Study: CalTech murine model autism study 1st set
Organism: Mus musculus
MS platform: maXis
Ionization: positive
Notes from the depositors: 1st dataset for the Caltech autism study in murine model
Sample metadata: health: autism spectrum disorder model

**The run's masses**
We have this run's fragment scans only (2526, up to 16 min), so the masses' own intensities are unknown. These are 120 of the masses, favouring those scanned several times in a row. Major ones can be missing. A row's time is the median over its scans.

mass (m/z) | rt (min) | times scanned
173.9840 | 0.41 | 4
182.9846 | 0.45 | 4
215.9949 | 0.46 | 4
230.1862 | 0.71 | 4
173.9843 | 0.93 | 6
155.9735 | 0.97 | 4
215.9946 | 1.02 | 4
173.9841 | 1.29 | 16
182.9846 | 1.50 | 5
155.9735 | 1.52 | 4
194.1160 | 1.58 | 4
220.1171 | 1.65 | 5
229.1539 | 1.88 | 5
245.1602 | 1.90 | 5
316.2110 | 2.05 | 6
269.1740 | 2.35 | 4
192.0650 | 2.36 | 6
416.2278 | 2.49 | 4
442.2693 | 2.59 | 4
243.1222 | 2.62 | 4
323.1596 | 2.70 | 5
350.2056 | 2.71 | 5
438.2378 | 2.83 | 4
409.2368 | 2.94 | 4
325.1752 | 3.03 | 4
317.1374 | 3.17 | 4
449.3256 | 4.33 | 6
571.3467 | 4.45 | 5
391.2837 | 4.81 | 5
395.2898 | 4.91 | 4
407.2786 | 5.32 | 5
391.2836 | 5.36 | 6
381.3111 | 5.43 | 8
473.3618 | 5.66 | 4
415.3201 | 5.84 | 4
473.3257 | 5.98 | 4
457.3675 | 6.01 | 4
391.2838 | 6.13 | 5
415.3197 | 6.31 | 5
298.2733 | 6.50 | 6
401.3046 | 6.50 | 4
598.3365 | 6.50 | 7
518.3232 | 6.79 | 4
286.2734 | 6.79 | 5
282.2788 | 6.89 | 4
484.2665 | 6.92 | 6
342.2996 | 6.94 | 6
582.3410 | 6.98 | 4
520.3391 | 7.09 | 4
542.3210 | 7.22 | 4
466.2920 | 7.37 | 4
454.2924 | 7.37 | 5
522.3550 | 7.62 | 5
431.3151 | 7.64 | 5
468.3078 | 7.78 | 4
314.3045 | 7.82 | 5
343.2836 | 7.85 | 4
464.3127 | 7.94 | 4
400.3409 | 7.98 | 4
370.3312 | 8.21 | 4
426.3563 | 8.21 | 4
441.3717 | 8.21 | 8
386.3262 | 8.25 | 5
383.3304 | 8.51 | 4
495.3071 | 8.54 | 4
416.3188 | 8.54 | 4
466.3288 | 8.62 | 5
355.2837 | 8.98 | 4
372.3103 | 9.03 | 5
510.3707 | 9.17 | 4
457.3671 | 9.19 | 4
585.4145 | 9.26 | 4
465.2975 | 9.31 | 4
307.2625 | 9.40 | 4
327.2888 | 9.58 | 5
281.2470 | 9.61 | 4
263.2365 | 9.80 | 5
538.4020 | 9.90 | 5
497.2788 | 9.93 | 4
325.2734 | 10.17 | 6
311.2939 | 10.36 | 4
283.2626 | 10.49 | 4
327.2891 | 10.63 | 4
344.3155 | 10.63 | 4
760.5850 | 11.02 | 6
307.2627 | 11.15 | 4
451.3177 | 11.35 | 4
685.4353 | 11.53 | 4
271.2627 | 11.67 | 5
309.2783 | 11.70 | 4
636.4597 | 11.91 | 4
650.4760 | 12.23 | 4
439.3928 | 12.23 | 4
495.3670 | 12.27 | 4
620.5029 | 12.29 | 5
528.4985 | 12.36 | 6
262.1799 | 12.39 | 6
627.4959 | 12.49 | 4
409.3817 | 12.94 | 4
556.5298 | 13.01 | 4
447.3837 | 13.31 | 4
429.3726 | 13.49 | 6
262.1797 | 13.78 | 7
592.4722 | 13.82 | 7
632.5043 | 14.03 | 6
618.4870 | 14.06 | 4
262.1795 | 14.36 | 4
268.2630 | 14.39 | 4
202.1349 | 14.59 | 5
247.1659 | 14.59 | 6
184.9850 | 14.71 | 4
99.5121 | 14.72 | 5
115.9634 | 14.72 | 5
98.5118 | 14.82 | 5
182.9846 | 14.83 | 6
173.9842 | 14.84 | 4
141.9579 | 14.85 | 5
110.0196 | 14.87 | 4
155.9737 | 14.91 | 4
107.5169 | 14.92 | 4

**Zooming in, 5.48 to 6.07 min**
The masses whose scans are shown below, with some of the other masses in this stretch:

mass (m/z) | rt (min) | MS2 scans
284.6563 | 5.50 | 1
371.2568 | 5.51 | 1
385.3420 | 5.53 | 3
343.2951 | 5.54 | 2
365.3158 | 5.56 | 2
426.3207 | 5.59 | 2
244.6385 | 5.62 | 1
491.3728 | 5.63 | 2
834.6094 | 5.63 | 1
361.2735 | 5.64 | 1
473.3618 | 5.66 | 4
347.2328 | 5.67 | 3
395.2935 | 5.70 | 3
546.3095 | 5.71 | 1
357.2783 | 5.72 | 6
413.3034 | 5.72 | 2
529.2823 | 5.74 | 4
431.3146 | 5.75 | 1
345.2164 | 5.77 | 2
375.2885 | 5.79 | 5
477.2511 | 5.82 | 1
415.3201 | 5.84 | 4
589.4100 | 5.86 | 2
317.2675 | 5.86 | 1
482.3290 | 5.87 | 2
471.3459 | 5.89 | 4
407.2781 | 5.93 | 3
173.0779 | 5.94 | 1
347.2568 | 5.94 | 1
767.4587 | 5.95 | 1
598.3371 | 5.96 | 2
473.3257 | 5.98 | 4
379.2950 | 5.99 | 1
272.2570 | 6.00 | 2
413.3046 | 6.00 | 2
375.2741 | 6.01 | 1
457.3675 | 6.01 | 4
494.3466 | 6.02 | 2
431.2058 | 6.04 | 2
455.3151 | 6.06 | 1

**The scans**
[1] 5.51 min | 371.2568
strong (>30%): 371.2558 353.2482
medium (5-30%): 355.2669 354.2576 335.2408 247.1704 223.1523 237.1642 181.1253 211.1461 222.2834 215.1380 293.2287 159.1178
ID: The ion is C24H35O3+.

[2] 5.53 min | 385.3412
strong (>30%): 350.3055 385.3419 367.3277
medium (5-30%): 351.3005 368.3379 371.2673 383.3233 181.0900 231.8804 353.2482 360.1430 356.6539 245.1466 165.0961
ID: Tentative composition C22H45N2O3+.
Peaks: 385.3419 C22H45N2O3+ (precursor); 351.3005 C21H39N2O2+; 350.3055 C22H40NO2+ (H2O + NH3 lost)

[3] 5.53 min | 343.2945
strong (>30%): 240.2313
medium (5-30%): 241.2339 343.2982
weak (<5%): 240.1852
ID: The ion is C19H39N2O3+. Class: Carboxylic acids and derivatives. A better scan would help confirm this.
Peaks: 343.2982 C19H39N2O3+ (precursor); 240.2313 C15H30NO+

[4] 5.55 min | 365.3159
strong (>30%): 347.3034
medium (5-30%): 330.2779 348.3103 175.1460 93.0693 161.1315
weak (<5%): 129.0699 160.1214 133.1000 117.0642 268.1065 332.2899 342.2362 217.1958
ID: Tentatively the lipid FA 18:3;O amide of putrescine (C22H40N2O2, [M+H]+).
Peaks: 347.3034 C22H39N2O+ (H2O lost); 330.2779 C22H36NO+ (H2O + NH3 lost); 161.1315 C12H17+; 133.1000 C10H13+; 129.0699 C10H9+; 93.0693 C7H9+

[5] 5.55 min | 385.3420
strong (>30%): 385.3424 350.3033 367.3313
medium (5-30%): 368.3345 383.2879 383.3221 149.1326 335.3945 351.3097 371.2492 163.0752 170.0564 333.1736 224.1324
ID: The ion is C22H45N2O3+.
Peaks: 385.3424 C22H45N2O3+ (precursor); 367.3313 C22H43N2O2+ (H2O lost); 350.3033 C22H40NO2+ (H2O + NH3 lost); 163.0752 C10H11O2+; 149.1326 C11H17+

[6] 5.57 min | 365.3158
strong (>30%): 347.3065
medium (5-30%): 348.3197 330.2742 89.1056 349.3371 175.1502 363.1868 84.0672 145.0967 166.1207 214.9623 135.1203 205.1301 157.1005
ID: The ion is C22H41N2O2+.
Peaks: 347.3065 C22H39N2O+ (H2O lost); 157.1005 C12H13+; 145.0967 C6H13N2O2+

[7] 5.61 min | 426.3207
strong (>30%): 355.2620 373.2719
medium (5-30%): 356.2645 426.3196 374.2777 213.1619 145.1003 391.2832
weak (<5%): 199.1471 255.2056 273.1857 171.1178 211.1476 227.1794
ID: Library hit: cholic acid; C24H40O5; [M+NH4]+; CC(CCC(=O)O)C1CCC2C3C(O)CC4CC(O)CCC4(C)C3CC(O)C12C.
Peaks: 426.3196 C24H44NO5+ (precursor); 391.2832 C24H39O4+ (H2O + NH3 lost); 373.2719 C24H37O3+ (2 H2O + NH3 lost); 355.2620 C24H35O2+; 227.1794 C17H23+; 199.1471 C15H19+; 145.1003 C11H13+

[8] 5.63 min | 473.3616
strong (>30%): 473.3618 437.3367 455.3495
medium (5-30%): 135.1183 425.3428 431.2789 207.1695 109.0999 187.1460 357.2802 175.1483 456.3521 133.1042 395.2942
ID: The ion is C30H49O4+.

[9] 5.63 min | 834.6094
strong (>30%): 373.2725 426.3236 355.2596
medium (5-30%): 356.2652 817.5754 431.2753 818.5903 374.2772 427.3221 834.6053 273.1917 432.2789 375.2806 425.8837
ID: Comes out with scan 7, and the two masses fit one molecule, C24H40O5, as [M+NH4]+ there and [2M+NH4]+ here. That would make the ion C48H84NO10+.

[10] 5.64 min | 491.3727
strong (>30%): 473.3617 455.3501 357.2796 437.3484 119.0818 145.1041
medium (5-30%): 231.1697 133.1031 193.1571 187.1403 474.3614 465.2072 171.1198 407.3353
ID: The ion is C30H51O5+. Some main peaks are unassigned, so the spectrum may be mixed.

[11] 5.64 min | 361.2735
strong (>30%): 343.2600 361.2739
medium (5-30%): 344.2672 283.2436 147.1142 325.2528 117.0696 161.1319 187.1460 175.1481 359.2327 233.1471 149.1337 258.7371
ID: The ion is C23H37O3+.

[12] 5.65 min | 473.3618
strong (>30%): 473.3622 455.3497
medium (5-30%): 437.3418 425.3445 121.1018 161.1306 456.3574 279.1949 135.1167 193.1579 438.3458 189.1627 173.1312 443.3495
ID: The ion is C30H49O4+.
Peaks: 473.3622 C30H49O4+ (precursor); 456.3574 C30H48O3+•; 455.3497 C30H47O3+ (H2O lost); 443.3495 C29H47O3+ (CH2O lost); 437.3418 C30H45O2+ (2 H2O lost); 279.1949 C17H27O3+; 193.1579 C13H21O+; 189.1627 C14H21+; 173.1312 C13H17+; 135.1167 C10H15+; 121.1018 C9H13+

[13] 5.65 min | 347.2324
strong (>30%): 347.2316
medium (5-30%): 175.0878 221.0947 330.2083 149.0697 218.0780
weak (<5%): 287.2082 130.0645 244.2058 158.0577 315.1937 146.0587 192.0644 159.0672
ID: Tentative composition C20H31N2O3+.

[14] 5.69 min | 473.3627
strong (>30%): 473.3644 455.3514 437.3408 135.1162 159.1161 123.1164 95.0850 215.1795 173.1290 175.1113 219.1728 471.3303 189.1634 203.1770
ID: The ion is C30H49O4+.
Peaks: 473.3644 C30H49O4+ (precursor); 455.3514 C30H47O3+ (H2O lost); 437.3408 C30H45O2+ (2 H2O lost); 219.1728 C15H23O+; 215.1795 C16H23+; 189.1634 C14H21+; 175.1113 C12H15O+; 159.1161 C12H15+; 135.1162 C10H15+; 123.1164 C9H15+; 95.0850 C7H11+

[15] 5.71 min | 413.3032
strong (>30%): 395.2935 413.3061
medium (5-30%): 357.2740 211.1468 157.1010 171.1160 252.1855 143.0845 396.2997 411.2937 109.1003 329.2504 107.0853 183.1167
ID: The ion is C27H41O3+. Class: Steroids and steroid derivatives.
Peaks: 413.3061 C27H41O3+ (precursor); 395.2935 C27H39O2+ (H2O lost); 211.1468 C16H19+; 183.1167 C14H15+; 171.1160 C13H15+; 157.1010 C12H13+; 143.0845 C11H11+; 109.1003 C8H13+; 107.0853 C8H11+

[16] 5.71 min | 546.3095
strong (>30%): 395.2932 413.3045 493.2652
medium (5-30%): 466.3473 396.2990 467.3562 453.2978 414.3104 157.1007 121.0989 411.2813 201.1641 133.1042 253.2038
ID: Tentative composition C27H48NO8S+. Another ion of the same compound would help confirm this.

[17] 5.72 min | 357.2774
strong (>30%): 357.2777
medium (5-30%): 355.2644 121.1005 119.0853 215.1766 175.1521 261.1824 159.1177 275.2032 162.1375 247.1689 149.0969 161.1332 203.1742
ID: Tentative composition C24H37O2+.

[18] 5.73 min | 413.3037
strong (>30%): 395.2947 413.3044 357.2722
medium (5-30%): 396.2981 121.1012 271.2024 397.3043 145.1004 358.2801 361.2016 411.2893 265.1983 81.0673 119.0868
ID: The ion is C27H41O3+.
Peaks: 413.3044 C27H41O3+ (precursor); 395.2947 C27H39O2+ (H2O lost); 145.1004 C11H13+; 121.1012 C9H13+

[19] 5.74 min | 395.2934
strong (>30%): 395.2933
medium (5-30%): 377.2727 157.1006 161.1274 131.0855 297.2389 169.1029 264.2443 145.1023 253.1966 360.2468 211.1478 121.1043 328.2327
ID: Tentative composition C27H39O2+. A better scan would help confirm this.

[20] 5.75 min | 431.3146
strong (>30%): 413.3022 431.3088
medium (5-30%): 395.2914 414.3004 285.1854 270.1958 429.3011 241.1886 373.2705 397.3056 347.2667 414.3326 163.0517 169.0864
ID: Tentative composition C27H43O4+.
Peaks: 413.3022 C27H41O3+ (H2O lost); 395.2914 C27H39O2+ (2 H2O lost); 285.1854 C19H25O2+; 270.1958 C19H26O+•; 169.0864 C9H13O3+

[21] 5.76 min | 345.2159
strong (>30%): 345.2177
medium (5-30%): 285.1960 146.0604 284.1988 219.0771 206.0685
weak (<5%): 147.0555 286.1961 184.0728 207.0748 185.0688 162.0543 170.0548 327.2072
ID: Ion C20H29N2O3+, likely [M+H]+ of C20H28N2O3; structure open.
Peaks: 345.2177 C20H29N2O3+ (precursor); 327.2072 C20H27N2O2+ (H2O lost); 285.1960 C18H25N2O+ (C2H4O2 lost); 284.1988 C19H26NO+ (CH3NO2 lost); 219.0771 C11H11N2O3+; 207.0748 C10H11N2O3+; 206.0685 C10H10N2O3+•; 162.0543 C9H8NO2+; 147.0555 C8H7N2O+; 146.0604 C9H8NO+

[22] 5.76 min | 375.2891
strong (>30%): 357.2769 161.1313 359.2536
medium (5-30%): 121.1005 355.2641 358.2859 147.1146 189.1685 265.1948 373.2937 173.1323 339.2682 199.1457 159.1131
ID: The ion is C24H39O3+.
Peaks: 358.2859 C24H38O2+•; 357.2769 C24H37O2+ (H2O lost); 339.2682 C24H35O+ (2 H2O lost); 173.1323 C13H17+; 161.1313 C12H17+; 121.1005 C9H13+
Structure candidates for C24H38O3 [M+H]+, most likely first: 7% CC(CCC(=O)O)C1CCC2C3C(=O)CC4CCCCC4(C)C3CCC12C; 4% CC(CCC(=O)O)C1CC(=O)C2C3CCC4CCCCC4(C)C3CCC12C; 89% other

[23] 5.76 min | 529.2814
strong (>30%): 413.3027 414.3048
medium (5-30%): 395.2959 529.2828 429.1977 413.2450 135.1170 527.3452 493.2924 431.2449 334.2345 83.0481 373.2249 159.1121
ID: The ion is C27H45O8S+. A better scan would help confirm this. Some main peaks are unassigned, so the spectrum may be mixed.

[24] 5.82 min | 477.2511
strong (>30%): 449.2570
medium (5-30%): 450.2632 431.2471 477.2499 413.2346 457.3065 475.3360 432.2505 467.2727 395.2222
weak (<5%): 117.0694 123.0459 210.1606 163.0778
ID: Losses from the precursor: CO to 449.2570, CH2O2 to 431.2471, CH2O2 + H2O to 413.2346. Ranked ion formulas (unconfirmed): C25H38N2O5P+ 0.14; C26H38ClN2O4+ 0.12. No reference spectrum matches.

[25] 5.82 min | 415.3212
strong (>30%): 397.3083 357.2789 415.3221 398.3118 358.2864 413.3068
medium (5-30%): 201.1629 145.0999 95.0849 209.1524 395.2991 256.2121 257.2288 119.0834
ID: The ion is C27H43O3+.
Peaks: 415.3221 C27H43O3+ (precursor); 397.3083 C27H41O2+ (H2O lost); 358.2864 C24H38O2+•; 357.2789 C24H37O2+ (C3H6O lost); 209.1524 C13H21O2+; 201.1629 C15H21+; 145.0999 C11H13+; 95.0849 C7H11+

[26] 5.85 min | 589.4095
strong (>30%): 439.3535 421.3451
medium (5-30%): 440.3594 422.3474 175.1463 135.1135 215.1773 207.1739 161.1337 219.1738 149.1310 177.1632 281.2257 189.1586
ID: Tentative composition C35H57O7+. Another ion of the same compound would help confirm this.

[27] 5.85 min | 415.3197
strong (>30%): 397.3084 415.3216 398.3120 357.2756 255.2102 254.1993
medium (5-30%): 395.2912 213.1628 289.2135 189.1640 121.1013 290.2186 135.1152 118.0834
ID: The ion is C27H43O3+.

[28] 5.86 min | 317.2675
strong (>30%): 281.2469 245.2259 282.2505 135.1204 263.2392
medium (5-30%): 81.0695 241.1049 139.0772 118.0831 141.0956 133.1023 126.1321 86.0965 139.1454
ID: Losses from the precursor: 2 H2O to 281.2469. Fragments with one fitting formula: 86.0965 C5H12N+, 81.0695 C6H9+. Formula: undetermined. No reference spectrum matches.

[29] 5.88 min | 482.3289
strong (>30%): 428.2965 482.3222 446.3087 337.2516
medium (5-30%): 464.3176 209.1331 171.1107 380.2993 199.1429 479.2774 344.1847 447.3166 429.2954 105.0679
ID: Losses from the precursor: H2O to 464.3176, 2 H2O to 446.3087, 3 H2O to 428.2965. Ranked ion formulas (unconfirmed): C27H48NO4S+ 0.70. Top candidate: [M+H]+ of C27H47NO4S. Under C27H48NO4S+: assigned ions: 464.3176 C27H46NO3S+, 446.3087 C27H44NO2S+, 428.2965 C27H42NOS+, 380.2993 C23H42NOS+, 337.2516 C24H33O+, 209.1331 C16H17+. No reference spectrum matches.

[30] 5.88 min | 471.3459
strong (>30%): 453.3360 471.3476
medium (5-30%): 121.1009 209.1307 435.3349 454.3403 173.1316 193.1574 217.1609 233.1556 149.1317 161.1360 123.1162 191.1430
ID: The ion is C30H47O4+.

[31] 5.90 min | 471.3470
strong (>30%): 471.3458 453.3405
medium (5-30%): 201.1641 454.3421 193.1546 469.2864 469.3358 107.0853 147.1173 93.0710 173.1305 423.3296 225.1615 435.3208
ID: The ion is C30H47O4+.

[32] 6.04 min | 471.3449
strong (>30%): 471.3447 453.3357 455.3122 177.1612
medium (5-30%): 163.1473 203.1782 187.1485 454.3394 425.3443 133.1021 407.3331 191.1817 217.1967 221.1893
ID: The ion is C30H47O4+.
Peaks: 471.3447 C30H47O4+ (precursor); 455.3122 C29H43O4+ (CH4 lost); 453.3357 C30H45O3+ (H2O lost); 221.1893 C15H25O+; 203.1782 C15H23+; 187.1485 C14H19+; 163.1473 C12H19+

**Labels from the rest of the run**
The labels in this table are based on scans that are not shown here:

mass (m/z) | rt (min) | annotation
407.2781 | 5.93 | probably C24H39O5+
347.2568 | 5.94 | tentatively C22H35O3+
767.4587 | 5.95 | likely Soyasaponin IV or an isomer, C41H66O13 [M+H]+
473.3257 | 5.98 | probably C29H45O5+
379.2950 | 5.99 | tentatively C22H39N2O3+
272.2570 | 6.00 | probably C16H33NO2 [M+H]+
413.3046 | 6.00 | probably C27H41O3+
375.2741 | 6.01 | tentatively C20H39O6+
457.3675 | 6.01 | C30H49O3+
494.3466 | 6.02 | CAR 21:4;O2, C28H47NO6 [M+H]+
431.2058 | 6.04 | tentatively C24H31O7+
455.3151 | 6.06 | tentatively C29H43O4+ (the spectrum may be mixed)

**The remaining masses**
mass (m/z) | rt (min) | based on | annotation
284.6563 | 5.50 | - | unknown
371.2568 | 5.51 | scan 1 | probably C24H35O3+
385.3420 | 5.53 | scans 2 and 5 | tentatively C22H45N2O3+
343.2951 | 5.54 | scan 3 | probably C19H39N2O3+
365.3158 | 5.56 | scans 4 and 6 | tentatively FA 18:3;O amide of putrescine, C22H40N2O2 [M+H]+
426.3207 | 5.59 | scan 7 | putatively cholic acid, C24H40O5 [M+NH4]+
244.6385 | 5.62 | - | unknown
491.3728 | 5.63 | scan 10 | probably C30H51O5+ (the spectrum may be mixed)
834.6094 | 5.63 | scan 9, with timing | probably [2M+NH4]+ of the molecule that gives 426.3207 (putatively cholic acid)
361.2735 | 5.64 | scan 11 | probably C23H37O3+
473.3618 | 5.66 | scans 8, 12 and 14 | probably C30H49O4+
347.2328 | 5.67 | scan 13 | tentatively C20H31N2O3+
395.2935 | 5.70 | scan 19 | tentatively C27H39O2+
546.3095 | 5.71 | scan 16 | tentatively C27H48NO8S+
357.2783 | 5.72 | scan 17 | tentatively C24H37O2+
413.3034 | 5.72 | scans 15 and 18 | C27H41O3+
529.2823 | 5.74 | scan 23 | probably C27H45O8S+ (the spectrum may be mixed)
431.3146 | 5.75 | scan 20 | tentatively C27H43O4+
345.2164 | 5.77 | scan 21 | probably C20H28N2O3 [M+H]+
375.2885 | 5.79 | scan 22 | C24H39O3+
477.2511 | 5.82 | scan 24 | unknown
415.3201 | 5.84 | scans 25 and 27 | C27H43O3+
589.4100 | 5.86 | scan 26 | tentatively C35H57O7+
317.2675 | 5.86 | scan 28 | unknown
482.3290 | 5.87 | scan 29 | unknown
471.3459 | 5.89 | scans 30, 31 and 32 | probably C30H47O4+
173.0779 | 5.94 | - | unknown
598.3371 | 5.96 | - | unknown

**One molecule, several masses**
- At 5.59 min, 2 masses probably come from one molecule, putatively cholic acid (C24H40O5): 426.3207 [M+NH4]+ and 834.6094 [2M+NH4]+.